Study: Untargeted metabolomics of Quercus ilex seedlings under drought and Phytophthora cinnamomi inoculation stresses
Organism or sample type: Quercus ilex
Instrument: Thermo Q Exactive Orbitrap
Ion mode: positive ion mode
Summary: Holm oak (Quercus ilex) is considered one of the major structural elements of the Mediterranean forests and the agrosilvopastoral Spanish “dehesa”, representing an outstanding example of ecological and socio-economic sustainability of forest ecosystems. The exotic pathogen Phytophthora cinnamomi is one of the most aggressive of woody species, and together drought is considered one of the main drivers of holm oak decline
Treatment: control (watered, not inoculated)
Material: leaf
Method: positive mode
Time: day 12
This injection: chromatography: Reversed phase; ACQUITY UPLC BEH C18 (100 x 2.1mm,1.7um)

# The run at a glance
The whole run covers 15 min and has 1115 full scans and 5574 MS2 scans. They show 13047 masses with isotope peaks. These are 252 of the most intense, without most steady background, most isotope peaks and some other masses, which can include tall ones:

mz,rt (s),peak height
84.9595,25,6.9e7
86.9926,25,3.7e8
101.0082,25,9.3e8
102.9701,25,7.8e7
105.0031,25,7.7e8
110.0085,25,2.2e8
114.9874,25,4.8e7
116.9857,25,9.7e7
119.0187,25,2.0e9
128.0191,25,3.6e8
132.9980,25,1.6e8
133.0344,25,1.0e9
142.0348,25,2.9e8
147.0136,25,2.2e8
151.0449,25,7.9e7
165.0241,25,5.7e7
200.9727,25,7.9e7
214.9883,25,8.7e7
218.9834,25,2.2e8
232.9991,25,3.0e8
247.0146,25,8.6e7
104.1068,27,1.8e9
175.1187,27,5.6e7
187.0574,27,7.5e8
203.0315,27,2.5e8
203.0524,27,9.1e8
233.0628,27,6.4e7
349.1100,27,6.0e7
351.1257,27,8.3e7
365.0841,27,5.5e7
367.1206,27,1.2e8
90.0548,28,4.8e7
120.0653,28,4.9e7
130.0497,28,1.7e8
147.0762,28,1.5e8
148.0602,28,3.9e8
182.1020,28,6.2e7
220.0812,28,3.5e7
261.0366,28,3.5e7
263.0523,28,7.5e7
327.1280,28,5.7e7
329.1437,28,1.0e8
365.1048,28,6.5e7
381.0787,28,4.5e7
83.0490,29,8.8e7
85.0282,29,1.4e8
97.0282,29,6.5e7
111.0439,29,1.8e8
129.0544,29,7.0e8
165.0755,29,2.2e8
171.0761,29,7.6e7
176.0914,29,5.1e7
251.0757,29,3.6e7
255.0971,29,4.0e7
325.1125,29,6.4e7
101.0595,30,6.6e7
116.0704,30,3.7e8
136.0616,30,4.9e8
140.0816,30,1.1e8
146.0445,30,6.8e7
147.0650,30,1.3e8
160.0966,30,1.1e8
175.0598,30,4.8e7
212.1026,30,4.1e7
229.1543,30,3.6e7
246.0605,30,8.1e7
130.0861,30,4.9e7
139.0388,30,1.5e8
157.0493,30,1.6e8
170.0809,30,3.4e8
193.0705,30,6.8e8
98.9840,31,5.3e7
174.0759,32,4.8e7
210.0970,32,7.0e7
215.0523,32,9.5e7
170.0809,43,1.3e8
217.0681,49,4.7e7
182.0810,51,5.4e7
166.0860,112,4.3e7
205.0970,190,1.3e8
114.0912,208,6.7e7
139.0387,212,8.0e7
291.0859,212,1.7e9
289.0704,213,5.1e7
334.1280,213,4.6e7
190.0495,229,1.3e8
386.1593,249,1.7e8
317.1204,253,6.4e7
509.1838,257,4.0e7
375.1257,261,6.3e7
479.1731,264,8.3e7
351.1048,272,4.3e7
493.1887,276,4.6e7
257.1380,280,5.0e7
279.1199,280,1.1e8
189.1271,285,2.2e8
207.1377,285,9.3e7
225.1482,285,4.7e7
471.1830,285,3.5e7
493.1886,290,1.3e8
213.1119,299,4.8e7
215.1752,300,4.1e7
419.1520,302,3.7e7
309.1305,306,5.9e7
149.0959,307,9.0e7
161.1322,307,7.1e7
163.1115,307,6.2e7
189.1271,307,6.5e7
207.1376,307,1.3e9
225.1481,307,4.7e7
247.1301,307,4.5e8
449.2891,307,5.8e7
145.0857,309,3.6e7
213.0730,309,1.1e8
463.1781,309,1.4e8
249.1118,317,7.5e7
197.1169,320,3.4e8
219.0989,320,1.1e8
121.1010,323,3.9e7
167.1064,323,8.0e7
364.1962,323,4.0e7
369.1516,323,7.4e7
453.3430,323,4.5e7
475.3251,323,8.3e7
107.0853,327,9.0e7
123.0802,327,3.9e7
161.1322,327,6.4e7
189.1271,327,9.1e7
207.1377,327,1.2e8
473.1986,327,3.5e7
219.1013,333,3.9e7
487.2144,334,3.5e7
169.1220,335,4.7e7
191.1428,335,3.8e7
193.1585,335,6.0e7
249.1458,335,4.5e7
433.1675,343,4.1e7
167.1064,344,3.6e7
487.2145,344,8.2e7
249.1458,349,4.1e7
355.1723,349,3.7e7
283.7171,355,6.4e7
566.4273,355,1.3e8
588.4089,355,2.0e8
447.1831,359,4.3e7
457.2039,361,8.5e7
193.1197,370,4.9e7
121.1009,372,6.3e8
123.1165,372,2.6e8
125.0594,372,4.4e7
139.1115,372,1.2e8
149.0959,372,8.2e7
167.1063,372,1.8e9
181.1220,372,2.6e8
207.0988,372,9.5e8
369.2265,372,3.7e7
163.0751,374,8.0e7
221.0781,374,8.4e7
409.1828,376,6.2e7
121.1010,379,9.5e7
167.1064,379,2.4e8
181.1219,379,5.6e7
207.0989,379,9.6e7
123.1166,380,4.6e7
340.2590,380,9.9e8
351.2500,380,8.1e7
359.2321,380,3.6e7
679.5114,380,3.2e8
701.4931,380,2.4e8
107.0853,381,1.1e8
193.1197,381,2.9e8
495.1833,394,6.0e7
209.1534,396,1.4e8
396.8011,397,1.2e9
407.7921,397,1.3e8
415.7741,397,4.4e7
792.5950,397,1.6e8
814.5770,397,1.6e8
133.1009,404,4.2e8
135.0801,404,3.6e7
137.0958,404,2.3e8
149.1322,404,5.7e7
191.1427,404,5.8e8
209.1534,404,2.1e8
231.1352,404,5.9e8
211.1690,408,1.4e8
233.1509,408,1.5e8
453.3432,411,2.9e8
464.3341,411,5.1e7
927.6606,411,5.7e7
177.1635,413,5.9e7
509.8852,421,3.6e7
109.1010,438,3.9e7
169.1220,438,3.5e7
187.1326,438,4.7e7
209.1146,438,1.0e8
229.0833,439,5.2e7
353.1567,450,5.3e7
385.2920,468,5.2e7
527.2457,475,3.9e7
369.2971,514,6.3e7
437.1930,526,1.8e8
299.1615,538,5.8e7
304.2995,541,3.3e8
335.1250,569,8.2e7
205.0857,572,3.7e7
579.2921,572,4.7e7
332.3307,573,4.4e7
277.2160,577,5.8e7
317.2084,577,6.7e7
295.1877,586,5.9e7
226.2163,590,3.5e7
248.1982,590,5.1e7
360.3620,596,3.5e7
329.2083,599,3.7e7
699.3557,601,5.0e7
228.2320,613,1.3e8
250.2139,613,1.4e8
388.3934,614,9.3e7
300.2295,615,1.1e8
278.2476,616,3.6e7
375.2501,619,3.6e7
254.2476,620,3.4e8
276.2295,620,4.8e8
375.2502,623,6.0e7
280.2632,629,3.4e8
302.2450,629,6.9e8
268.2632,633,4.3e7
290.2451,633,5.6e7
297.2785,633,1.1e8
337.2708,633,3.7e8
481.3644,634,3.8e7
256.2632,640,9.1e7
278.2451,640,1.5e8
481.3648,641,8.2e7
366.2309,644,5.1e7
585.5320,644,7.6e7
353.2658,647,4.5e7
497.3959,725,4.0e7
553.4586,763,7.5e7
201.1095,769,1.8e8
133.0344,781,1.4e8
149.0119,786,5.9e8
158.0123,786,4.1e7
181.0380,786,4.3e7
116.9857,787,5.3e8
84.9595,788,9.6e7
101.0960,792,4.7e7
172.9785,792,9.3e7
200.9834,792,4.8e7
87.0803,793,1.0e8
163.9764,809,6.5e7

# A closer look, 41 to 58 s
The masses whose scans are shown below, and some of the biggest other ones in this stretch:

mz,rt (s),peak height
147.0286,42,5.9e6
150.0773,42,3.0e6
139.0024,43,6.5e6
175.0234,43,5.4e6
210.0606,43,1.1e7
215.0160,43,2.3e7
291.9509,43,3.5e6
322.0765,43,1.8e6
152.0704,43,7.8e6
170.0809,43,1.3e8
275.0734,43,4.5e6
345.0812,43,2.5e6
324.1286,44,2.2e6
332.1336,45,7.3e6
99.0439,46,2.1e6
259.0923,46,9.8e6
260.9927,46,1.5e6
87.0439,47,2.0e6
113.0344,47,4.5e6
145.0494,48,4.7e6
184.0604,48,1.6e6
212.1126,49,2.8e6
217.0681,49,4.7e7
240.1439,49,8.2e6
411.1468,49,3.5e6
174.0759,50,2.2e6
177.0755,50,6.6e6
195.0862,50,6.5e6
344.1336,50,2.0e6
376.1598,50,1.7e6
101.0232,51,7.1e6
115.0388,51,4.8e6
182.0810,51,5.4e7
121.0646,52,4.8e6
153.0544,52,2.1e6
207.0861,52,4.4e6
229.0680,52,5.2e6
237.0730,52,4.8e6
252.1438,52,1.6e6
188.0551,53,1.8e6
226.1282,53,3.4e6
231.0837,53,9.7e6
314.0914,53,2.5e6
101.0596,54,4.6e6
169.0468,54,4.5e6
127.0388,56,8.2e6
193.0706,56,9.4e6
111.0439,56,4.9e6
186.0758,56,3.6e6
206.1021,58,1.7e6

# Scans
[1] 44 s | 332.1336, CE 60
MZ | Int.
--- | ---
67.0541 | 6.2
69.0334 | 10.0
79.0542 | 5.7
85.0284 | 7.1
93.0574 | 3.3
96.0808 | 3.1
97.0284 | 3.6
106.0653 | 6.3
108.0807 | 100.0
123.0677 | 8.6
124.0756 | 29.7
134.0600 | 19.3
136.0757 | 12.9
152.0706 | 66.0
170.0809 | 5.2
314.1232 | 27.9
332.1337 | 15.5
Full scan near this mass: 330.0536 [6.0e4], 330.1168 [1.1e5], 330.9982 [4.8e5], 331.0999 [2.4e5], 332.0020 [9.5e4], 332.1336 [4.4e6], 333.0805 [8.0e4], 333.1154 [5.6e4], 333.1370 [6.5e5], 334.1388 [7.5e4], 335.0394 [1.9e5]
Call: Tentatively Pyridoxine + O-Hex, Cc1ncc(COC2OC(CO)C(O)C(O)C2O)c(CO)c1O or a related isomer (C14H21NO8, [M+H]+). (p = 0.67).
Peaks:
m/z 332.1337 C14H22NO8+ (precursor)
m/z 314.1232 C14H20NO7+
m/z 170.0809 C8H12NO3+
m/z 152.0706 C8H10NO2+
m/z 136.0757 C8H10NO+
m/z 134.0600 C8H8NO+
m/z 124.0756 C7H10NO+
m/z 108.0807 C7H10N+
m/z 106.0653 C7H8N+
m/z 85.0284 C4H5O2+
m/z 79.0542 C6H7+
m/z 69.0334 C4H5O+
m/z 67.0541 C5H7+
Candidates for C14H21NO8 [M+H]+, with the chance of each:
Pyridoxine + O-Hex, Cc1ncc(COC2OC(CO)C(O)C(O)C2O)c(CO)c1O (0.24)
Cc1ncc(COCC2OC(O)C(O)C(O)C2O)c(CO)c1O (0.06)
Cc1ncc(COC2(CO)OC(CO)C(O)C2O)c(CO)c1O (0.04)
none of these (0.66)

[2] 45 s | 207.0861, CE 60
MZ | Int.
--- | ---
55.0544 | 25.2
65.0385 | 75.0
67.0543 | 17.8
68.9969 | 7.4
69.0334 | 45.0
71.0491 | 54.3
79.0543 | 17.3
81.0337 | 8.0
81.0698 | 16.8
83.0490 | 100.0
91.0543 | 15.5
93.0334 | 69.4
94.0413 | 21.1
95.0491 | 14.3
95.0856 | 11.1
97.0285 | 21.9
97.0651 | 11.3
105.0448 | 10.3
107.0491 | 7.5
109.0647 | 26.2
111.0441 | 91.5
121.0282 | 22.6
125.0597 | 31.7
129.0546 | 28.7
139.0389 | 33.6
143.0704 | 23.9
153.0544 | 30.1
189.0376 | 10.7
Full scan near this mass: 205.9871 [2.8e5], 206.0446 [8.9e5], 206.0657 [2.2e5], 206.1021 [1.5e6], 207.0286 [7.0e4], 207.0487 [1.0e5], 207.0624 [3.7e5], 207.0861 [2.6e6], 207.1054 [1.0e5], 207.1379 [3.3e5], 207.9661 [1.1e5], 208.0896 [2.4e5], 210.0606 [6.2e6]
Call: Likely formula C8H14O6 ([M+H]+, ion C8H15O6+). (p = 1.00). Likely class: Organooxygen compounds.
Peaks:
m/z 153.0544 C8H9O3+
m/z 143.0704 C7H11O3+
m/z 139.0389 C7H7O3+
m/z 129.0546 C6H9O3+
m/z 125.0597 C7H9O2+
m/z 121.0282 C7H5O2+
m/z 111.0441 C6H7O2+
m/z 109.0647 C7H9O+
m/z 107.0491 C7H7O+
m/z 97.0651 C6H9O+
m/z 97.0285 C5H5O2+
m/z 95.0856 C7H11+
m/z 95.0491 C6H7O+
m/z 94.0413 C6H6O+•
m/z 93.0334 C6H5O+
m/z 91.0543 C7H7+
m/z 83.0490 C5H7O+
m/z 81.0698 C6H9+
m/z 81.0337 C5H5O+
m/z 79.0543 C6H7+
m/z 71.0491 C4H7O+
m/z 69.0334 C4H5O+
m/z 68.9969 C3HO2+
m/z 67.0543 C5H7+
m/z 65.0385 C5H5+
m/z 55.0544 C4H7+
Candidates for C8H14O6 [M+H]+, with the chance of each:
COC(=O)C1(O)CC(O)C(O)C(O)C1 (0.40)
1,3,4-trihydroxy-5-methoxycyclohexane-1-carboxylic acid, COC1CC(O)(C(=O)O)CC(O)C1O (0.11)
none of these (0.49)

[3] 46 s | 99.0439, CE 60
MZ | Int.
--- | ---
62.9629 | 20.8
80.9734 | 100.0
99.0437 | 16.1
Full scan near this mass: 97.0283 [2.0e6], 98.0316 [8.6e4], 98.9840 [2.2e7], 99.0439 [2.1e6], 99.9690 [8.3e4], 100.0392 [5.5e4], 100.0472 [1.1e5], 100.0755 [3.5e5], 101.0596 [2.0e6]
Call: Best ion formula, uncertain: C5H7O2+. The spectrum may be mixed.

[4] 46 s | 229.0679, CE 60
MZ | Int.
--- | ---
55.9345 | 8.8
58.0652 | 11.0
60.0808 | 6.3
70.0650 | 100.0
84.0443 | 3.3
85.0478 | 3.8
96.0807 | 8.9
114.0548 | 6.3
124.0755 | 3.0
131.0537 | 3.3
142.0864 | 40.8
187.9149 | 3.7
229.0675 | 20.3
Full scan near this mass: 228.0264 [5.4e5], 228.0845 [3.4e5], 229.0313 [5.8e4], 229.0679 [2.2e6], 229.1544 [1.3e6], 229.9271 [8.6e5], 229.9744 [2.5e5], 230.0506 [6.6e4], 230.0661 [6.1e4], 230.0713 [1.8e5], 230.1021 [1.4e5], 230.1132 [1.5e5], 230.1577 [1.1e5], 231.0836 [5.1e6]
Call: Elutes with scan 2, and together they fit one molecule, C8H14O6, as [M+H]+ there and [M+Na]+ here. Going by this scan only: Fragments with one fitting formula: 70.0650 C4H8N+, 58.0652 C3H8N+.

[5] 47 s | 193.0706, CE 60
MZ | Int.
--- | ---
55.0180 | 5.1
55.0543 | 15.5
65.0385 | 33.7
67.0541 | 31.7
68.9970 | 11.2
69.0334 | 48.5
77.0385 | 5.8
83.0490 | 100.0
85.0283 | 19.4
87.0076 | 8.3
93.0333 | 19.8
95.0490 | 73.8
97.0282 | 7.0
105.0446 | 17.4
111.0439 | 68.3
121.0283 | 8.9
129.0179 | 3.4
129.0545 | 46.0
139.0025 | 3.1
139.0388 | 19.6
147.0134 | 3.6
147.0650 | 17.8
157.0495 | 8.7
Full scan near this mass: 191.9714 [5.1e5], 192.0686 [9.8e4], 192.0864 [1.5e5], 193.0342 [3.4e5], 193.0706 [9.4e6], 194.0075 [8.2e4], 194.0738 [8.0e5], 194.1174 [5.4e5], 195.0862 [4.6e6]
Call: Putatively Quinic acid (C7H12O6, [M+H]+): O=C(O)C1(O)CC(O)C(O)C(O)C1.
Peaks:
m/z 157.0495 C7H9O4+
m/z 147.0650 C6H11O4+
m/z 139.0388 C7H7O3+
m/z 129.0545 C6H9O3+
m/z 121.0283 C7H5O2+
m/z 111.0439 C6H7O2+
m/z 97.0282 C5H5O2+
m/z 95.0490 C6H7O+
m/z 93.0333 C6H5O+
m/z 87.0076 C3H3O3+
m/z 85.0283 C4H5O2+
m/z 83.0490 C5H7O+
m/z 69.0334 C4H5O+
m/z 68.9970 C3HO2+
m/z 67.0541 C5H7+
m/z 65.0385 C5H5+
m/z 55.0543 C4H7+

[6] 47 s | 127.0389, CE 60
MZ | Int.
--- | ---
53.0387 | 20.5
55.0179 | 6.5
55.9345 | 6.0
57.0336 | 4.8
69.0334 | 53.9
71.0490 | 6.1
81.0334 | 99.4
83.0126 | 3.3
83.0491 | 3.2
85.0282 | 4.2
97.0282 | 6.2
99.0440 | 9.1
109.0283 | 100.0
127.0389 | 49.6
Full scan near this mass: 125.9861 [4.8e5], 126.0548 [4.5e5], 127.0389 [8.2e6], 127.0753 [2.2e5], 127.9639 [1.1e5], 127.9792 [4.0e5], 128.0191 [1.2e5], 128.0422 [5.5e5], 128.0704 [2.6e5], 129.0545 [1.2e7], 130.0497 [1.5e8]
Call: The ion is C6H7O3+. (p = 1.00).
Peaks:
m/z 127.0389 C6H7O3+ (precursor)
m/z 109.0283 C6H5O2+
m/z 99.0440 C5H7O2+
m/z 97.0282 C5H5O2+
m/z 85.0282 C4H5O2+
m/z 81.0334 C5H5O+
m/z 71.0490 C4H7O+
m/z 69.0334 C4H5O+
m/z 57.0336 C3H5O+
m/z 55.0179 C3H3O+
m/z 53.0387 C4H5+

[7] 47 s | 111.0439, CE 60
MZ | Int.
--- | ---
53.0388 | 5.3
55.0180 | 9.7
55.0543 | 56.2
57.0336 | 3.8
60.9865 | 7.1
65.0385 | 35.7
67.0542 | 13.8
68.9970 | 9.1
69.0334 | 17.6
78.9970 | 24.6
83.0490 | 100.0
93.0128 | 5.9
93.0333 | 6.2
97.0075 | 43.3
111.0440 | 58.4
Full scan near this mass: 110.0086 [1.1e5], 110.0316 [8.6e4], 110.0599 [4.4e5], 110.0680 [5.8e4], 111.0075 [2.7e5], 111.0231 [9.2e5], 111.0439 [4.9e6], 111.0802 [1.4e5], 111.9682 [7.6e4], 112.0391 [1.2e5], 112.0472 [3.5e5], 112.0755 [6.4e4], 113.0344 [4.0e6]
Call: The ion is C6H7O2+. Possibly formed in the source. (p = 1.00).
Peaks:
m/z 111.0440 C6H7O2+ (precursor)
m/z 93.0333 C6H5O+
m/z 83.0490 C5H7O+
m/z 69.0334 C4H5O+
m/z 68.9970 C3HO2+
m/z 67.0542 C5H7+
m/z 65.0385 C5H5+
m/z 55.0543 C4H7+
m/z 55.0180 C3H3O+
m/z 53.0388 C4H5+

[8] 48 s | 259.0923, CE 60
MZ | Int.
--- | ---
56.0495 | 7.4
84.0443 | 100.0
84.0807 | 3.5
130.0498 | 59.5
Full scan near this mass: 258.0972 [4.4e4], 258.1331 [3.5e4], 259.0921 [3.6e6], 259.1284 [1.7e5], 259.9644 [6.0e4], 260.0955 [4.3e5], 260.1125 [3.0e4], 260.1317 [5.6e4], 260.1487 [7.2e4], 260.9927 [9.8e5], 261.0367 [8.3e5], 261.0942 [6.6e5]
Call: The ion is C10H15N2O6+. (p = 1.00).
Peaks:
m/z 130.0498 C5H8NO3+
m/z 84.0443 C4H6NO+
m/z 56.0495 C3H6N+

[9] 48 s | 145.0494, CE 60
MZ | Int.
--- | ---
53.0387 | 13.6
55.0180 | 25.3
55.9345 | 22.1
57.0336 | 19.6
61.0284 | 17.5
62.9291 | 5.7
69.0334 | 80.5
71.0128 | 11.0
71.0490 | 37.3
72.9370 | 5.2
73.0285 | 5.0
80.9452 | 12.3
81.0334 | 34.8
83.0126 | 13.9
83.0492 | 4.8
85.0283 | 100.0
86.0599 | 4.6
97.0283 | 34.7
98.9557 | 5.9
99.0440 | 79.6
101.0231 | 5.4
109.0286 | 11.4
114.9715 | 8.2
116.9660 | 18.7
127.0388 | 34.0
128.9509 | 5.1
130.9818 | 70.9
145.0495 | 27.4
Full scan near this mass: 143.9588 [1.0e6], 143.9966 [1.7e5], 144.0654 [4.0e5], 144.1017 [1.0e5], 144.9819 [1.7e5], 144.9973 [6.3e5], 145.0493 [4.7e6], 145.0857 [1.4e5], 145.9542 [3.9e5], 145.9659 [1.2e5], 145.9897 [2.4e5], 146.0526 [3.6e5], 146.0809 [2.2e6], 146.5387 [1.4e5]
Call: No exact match. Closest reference: 1,6-anhydro-b-glucose, OC1C2COC(O2)C(O)C1O ([M+H]+ 163.0601), shifted by -18.0106 (-H2O). That gives C6H9O4+. The scaffold is a hypothesis.
Peaks:
m/z 145.0495 C6H9O4+ (precursor)
m/z 127.0388 C6H7O3+
m/z 109.0286 C6H5O2+
m/z 101.0231 C4H5O3+
m/z 99.0440 C5H7O2+
m/z 97.0283 C5H5O2+
m/z 85.0283 C4H5O2+
m/z 83.0126 C4H3O2+
m/z 81.0334 C5H5O+
m/z 73.0285 C3H5O2+
m/z 71.0490 C4H7O+
m/z 69.0334 C4H5O+
m/z 61.0284 C2H5O2+
m/z 57.0336 C3H5O+
m/z 55.0180 C3H3O+
m/z 53.0387 C4H5+

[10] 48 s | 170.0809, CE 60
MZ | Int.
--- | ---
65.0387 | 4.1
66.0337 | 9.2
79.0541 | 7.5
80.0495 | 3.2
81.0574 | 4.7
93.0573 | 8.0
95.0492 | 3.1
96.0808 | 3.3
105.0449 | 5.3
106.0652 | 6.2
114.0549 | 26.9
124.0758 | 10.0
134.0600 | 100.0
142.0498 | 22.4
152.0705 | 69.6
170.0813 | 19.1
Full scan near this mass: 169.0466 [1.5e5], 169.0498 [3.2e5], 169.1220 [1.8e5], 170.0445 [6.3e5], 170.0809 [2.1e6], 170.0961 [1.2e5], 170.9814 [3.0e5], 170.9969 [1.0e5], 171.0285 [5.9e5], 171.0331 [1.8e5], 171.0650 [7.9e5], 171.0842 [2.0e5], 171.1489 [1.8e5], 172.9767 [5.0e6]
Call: C8H11NO3, [M+H]+: pyridoxine or an isomer (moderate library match). Cc1ncc(CO)c(CO)c1O.
Peaks:
m/z 170.0813 C8H12NO3+ (precursor)
m/z 152.0705 C8H10NO2+
m/z 134.0600 C8H8NO+
m/z 124.0758 C7H10NO+
m/z 106.0652 C7H8N+
m/z 96.0808 C6H10N+
m/z 95.0492 C6H7O+
m/z 79.0541 C6H7+

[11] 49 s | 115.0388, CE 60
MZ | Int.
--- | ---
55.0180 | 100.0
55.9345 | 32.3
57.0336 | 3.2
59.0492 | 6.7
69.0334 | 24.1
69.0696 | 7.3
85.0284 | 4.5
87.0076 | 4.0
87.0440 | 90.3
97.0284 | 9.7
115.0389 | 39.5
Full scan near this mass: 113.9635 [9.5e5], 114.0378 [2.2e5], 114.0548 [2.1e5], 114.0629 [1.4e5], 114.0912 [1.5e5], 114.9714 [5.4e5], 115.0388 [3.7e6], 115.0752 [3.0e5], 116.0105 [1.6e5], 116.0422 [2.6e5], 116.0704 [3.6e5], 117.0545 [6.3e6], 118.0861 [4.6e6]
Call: Likely formula C5H6O3 ([M+H]+, ion C5H7O3+). (p = 0.80).
Peaks:
m/z 115.0389 C5H7O3+ (precursor)
m/z 97.0284 C5H5O2+
m/z 87.0440 C4H7O2+
m/z 87.0076 C3H3O3+
m/z 85.0284 C4H5O2+
m/z 69.0334 C4H5O+
m/z 59.0492 C3H7O+
m/z 55.0180 C3H3O+
Candidates for C5H6O3 [M+H]+, with the chance of each:
CC1=C(O)C(=O)CO1 (0.06)
1,4-dioxepin-6-one, O=C1COC=COC1 (0.04)
methyl 2-oxobut-3-enoate, C=CC(=O)C(=O)OC (0.03)
none of these (0.87)

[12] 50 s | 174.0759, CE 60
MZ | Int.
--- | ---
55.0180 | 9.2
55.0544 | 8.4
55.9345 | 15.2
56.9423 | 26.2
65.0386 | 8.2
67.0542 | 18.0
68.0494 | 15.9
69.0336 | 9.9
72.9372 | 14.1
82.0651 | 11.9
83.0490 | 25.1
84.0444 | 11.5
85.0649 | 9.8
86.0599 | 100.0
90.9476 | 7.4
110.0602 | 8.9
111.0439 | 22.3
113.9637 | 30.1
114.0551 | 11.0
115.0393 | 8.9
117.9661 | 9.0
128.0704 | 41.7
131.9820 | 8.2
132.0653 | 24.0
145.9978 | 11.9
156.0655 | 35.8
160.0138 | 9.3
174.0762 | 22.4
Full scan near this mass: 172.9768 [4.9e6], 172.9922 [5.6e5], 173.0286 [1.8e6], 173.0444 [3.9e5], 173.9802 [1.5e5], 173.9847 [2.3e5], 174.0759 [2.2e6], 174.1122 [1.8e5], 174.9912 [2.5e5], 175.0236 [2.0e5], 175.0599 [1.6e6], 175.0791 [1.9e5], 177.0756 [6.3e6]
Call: The ion is C7H12NO4+. (p = 1.00).
Peaks:
m/z 174.0762 C7H12NO4+ (precursor)
m/z 156.0655 C7H10NO3+
m/z 132.0653 C5H10NO3+
m/z 128.0704 C6H10NO2+
m/z 115.0393 C5H7O3+
m/z 114.0551 C5H8NO2+
m/z 111.0439 C6H7O2+
m/z 110.0602 C6H8NO+
m/z 86.0599 C4H8NO+
m/z 85.0649 C5H9O+
m/z 84.0444 C4H6NO+
m/z 83.0490 C5H7O+
m/z 82.0651 C5H8N+
m/z 69.0336 C4H5O+
m/z 68.0494 C4H6N+
m/z 67.0542 C5H7+
m/z 65.0386 C5H5+
m/z 55.0544 C4H7+
m/z 55.0180 C3H3O+

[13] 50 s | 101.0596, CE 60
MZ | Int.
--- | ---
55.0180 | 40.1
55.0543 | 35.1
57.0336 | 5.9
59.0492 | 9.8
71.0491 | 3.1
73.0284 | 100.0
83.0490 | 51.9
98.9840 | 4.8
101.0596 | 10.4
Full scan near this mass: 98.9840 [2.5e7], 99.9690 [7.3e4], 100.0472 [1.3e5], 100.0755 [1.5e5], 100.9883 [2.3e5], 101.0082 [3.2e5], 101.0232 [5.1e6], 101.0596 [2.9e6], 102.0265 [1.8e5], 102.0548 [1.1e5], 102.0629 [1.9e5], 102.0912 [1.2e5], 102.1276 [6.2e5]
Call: Likely formula C5H8O2 ([M+H]+, ion C5H9O2+). (p = 0.96).
Peaks:
m/z 101.0596 C5H9O2+ (precursor)
m/z 83.0490 C5H7O+
m/z 73.0284 C3H5O2+
m/z 59.0492 C3H7O+
m/z 57.0336 C3H5O+
m/z 55.0543 C4H7+
m/z 55.0180 C3H3O+

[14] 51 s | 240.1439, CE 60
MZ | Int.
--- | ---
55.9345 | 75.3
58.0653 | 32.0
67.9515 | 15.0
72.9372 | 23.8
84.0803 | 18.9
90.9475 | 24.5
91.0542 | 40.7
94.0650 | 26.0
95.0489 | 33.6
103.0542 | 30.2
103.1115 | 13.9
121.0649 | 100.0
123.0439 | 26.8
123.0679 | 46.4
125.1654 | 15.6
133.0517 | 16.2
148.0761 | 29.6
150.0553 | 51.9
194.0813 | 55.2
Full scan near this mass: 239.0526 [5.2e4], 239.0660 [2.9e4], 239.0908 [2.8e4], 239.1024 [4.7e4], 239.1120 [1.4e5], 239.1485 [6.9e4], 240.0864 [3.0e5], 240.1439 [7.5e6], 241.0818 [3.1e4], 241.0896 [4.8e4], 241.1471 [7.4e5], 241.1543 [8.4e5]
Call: Best ion formula, uncertain: C9H22NO6+. The call may need more than this one scan. (p = 0.60).
Peaks:
m/z 123.0439 C7H7O2+
m/z 121.0649 C8H9O+
m/z 103.1115 C6H15O+
m/z 103.0542 C8H7+
m/z 95.0489 C6H7O+
m/z 91.0542 C7H7+

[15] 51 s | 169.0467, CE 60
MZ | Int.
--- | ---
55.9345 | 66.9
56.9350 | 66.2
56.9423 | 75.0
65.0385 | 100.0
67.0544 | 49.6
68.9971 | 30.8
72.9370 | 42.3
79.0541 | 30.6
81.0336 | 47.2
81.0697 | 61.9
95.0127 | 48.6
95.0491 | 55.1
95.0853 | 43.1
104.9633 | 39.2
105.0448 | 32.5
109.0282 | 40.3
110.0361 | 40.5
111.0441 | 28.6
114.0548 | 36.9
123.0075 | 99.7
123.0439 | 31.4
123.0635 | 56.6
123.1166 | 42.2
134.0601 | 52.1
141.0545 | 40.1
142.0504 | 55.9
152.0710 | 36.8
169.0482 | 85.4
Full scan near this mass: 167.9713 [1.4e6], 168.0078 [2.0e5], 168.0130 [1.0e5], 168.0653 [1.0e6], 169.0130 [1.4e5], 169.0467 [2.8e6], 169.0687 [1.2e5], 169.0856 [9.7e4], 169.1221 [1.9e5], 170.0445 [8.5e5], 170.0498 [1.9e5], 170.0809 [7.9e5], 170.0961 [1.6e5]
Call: Best ion formula, uncertain: C6H10NaO4+. This scan alone may not settle the call. Much of the strong signal is not assigned to this ion.

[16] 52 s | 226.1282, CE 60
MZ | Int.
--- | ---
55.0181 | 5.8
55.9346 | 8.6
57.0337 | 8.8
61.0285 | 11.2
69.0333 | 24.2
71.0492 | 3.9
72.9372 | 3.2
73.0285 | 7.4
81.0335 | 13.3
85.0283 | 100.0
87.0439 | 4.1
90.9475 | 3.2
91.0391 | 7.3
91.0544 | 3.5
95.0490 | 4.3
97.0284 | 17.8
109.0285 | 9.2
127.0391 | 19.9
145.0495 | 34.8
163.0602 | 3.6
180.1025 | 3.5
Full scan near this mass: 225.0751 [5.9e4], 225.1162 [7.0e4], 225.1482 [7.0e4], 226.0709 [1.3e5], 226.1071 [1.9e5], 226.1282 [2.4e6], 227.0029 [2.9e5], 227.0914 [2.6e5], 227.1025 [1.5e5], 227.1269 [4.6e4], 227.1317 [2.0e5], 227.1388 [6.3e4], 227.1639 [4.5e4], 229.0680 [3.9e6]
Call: Tentatively Eleutheroside C, CCOC1OC(CO)C(O)C(O)C1O or a related isomer (C8H16O6, [M+NH4]+). (p = 0.62).
Peaks:
m/z 145.0495 C6H9O4+
m/z 127.0391 C6H7O3+
m/z 109.0285 C6H5O2+
m/z 97.0284 C5H5O2+
m/z 95.0490 C6H7O+
m/z 91.0391 C3H7O3+
m/z 87.0439 C4H7O2+
m/z 85.0283 C4H5O2+
m/z 81.0335 C5H5O+
m/z 73.0285 C3H5O2+
m/z 69.0333 C4H5O+
m/z 61.0285 C2H5O2+
m/z 57.0337 C3H5O+
m/z 55.0181 C3H3O+

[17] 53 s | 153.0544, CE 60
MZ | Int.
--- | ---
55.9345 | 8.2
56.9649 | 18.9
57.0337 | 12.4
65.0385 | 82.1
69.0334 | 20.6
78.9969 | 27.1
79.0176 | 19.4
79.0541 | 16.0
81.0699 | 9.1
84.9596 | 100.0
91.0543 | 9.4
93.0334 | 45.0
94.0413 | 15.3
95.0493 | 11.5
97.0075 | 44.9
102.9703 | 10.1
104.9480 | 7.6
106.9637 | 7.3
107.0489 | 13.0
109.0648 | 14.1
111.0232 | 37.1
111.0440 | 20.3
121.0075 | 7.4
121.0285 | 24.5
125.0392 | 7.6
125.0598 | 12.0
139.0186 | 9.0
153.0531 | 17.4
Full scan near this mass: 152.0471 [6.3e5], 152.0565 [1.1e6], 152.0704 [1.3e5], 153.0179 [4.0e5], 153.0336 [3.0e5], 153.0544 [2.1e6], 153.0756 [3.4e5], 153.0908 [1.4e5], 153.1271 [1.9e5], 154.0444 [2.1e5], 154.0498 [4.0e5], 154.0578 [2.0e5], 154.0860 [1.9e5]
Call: Best ion formula, uncertain: C8H9O3+. Possibly formed in the source. (p = 0.82).
Peaks:
m/z 153.0531 C8H9O3+ (precursor)
m/z 125.0598 C7H9O2+
m/z 121.0285 C7H5O2+
m/z 111.0440 C6H7O2+
m/z 109.0648 C7H9O+
m/z 107.0489 C7H7O+
m/z 95.0493 C6H7O+
m/z 94.0413 C6H6O+•
m/z 93.0334 C6H5O+
m/z 91.0543 C7H7+
m/z 81.0699 C6H9+
m/z 79.0541 C6H7+
m/z 79.0176 C5H3O+
m/z 69.0334 C4H5O+
m/z 65.0385 C5H5+
m/z 57.0337 C3H5O+

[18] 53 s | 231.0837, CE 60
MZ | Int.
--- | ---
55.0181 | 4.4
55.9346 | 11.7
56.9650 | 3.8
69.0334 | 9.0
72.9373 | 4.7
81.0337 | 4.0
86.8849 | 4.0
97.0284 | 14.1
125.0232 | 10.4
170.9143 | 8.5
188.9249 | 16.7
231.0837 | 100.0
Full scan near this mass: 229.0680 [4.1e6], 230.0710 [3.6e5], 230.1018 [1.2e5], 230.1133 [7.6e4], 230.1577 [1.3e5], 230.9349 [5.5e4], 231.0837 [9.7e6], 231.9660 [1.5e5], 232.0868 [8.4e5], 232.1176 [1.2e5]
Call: Comes out with scan 16, and together they fit one molecule, C8H16O6, as [M+NH4]+ there and [M+Na]+ here. The ion is then C8H16NaO6+.

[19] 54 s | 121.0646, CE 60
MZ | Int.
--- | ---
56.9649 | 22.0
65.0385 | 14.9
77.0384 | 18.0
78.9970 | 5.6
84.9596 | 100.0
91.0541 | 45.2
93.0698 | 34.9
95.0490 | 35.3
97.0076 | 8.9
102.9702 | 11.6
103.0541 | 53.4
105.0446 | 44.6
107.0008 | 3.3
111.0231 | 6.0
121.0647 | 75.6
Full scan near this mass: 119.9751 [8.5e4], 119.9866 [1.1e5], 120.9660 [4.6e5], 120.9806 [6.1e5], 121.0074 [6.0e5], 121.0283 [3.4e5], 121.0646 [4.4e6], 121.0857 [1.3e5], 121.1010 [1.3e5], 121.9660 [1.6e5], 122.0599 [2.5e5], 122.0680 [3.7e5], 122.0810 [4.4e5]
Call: The ion is C8H9O+. (p = 1.00).
Peaks:
m/z 121.0647 C8H9O+ (precursor)
m/z 103.0541 C8H7+
m/z 95.0490 C6H7O+
m/z 93.0698 C7H9+
m/z 91.0541 C7H7+
m/z 77.0384 C6H5+
m/z 65.0385 C5H5+

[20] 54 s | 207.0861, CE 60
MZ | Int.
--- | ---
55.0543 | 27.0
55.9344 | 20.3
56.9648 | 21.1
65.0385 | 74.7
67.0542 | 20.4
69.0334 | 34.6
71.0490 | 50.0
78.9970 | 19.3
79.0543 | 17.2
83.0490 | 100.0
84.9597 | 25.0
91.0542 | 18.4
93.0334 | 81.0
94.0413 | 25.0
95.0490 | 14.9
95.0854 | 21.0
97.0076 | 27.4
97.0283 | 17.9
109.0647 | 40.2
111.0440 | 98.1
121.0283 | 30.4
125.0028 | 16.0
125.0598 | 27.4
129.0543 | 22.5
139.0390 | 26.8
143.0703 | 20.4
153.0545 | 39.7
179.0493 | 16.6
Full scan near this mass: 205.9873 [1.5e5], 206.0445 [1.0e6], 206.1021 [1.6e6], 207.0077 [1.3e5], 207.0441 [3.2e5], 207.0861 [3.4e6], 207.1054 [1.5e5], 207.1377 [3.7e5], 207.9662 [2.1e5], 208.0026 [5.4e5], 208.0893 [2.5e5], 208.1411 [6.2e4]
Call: Likely formula C8H14O6 ([M+H]+, ion C8H15O6+). (p = 0.99).
Peaks:
m/z 153.0545 C8H9O3+
m/z 143.0703 C7H11O3+
m/z 139.0390 C7H7O3+
m/z 129.0543 C6H9O3+
m/z 125.0598 C7H9O2+
m/z 121.0283 C7H5O2+
m/z 111.0440 C6H7O2+
m/z 109.0647 C7H9O+
m/z 97.0283 C5H5O2+
m/z 95.0854 C7H11+
m/z 95.0490 C6H7O+
m/z 94.0413 C6H6O+•
m/z 93.0334 C6H5O+
m/z 91.0542 C7H7+
m/z 83.0490 C5H7O+
m/z 79.0543 C6H7+
m/z 71.0490 C4H7O+
m/z 69.0334 C4H5O+
m/z 67.0542 C5H7+
m/z 65.0385 C5H5+
m/z 55.0543 C4H7+
Candidates for C8H14O6 [M+H]+, with the chance of each:
COC(=O)C1(O)CC(O)C(O)C(O)C1 (0.40)
1,3,4-trihydroxy-5-methoxycyclohexane-1-carboxylic acid, COC1CC(O)(C(=O)O)CC(O)C1O (0.11)
none of these (0.49)

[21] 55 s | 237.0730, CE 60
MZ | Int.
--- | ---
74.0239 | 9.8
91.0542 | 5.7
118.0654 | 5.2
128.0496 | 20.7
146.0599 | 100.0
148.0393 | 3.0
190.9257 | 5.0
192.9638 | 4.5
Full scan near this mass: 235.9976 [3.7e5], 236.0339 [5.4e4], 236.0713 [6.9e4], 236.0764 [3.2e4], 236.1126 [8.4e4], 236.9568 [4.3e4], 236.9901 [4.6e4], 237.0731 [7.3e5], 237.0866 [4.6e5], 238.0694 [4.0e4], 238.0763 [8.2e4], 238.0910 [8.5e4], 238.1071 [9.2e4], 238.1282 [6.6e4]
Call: Fragments with one fitting formula: 128.0496 C9H6N+, 118.0654 C8H8N+, 91.0542 C7H7+, 74.0239 C2H4NO2+.

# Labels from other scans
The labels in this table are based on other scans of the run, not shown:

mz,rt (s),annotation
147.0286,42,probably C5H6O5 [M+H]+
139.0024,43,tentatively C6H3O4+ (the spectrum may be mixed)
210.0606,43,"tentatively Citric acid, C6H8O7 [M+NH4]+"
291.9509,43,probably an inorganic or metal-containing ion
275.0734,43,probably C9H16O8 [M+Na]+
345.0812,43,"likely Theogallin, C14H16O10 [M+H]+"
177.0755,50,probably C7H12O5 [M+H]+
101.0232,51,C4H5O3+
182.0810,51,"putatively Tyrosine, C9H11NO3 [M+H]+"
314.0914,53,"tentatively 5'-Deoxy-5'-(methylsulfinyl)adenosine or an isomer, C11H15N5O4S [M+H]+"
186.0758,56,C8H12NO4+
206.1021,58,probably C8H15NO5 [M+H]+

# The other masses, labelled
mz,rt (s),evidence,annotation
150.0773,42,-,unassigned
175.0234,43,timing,probably [M+H-H2O]+ of the molecule that gives 210.0606 (tentatively Citric acid)
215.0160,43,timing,probably [M+Na]+ of the molecule that gives 210.0606 (tentatively Citric acid)
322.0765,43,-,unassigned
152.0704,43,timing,probably [M+H-H2O]+ of the molecule that gives 170.0809 (tentatively pyridoxine or an isomer)
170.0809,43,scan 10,"tentatively pyridoxine or an isomer, C8H11NO3 [M+H]+"
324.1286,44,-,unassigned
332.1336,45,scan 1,"tentatively Pyridoxine + O-Hex or an isomer, C14H21NO8 [M+H]+"
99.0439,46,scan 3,tentatively C5H7O2+ (the spectrum may be mixed)
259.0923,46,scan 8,C10H15N2O6+
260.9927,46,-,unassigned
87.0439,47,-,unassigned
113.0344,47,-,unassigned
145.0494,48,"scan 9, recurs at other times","C6H9O4+ (perhaps background, or a peak's tail)"
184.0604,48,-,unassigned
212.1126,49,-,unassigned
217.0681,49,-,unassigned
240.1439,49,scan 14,tentatively C9H22NO6+
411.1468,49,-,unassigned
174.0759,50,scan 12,C7H12NO4+
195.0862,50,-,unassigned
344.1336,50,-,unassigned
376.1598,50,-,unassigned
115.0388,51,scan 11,probably C5H6O3 [M+H]+
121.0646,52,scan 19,C8H9O+
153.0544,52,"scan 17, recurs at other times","tentatively C8H9O3+ (perhaps background, or a peak's tail)"
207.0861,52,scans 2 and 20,probably C8H14O6 [M+H]+
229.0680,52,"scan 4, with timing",probably [M+Na]+ of the molecule that gives 207.0861 (C8H14O6)
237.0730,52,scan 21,unassigned
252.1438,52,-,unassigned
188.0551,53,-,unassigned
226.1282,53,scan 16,"tentatively Eleutheroside C or an isomer, C8H16O6 [M+NH4]+"
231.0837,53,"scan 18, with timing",probably [M+Na]+ of the molecule that gives 226.1282 (tentatively Eleutheroside C or an isomer)
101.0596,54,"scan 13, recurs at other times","probably C5H8O2 [M+H]+ (perhaps background, or a peak's tail)"
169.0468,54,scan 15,tentatively C6H10NaO4+ (the spectrum may be mixed)
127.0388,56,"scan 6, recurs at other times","C6H7O3+ (perhaps background, or a peak's tail)"
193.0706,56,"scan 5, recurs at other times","putatively Quinic acid, C7H12O6 [M+H]+ (perhaps background, or a peak's tail)"
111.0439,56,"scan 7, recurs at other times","C6H7O2+ (perhaps background, or a peak's tail)"

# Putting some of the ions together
- At 43 s, 3 masses probably come from one molecule, tentatively Citric acid (C6H8O7): 210.0606 [M+NH4]+, 215.0160 [M+Na]+ and 175.0234 [M+H-H2O]+.
- At 43 s, 2 masses probably come from one molecule, tentatively pyridoxine or an isomer (C8H11NO3): 170.0809 [M+H]+ and 152.0704 [M+H-H2O]+.
- At 52 s, 2 masses probably come from one molecule, C8H14O6: 207.0861 [M+H]+ and 229.0680 [M+Na]+.
- At 53 s, 2 masses probably come from one molecule, tentatively Eleutheroside C or an isomer (C8H16O6): 226.1282 [M+NH4]+ and 231.0837 [M+Na]+.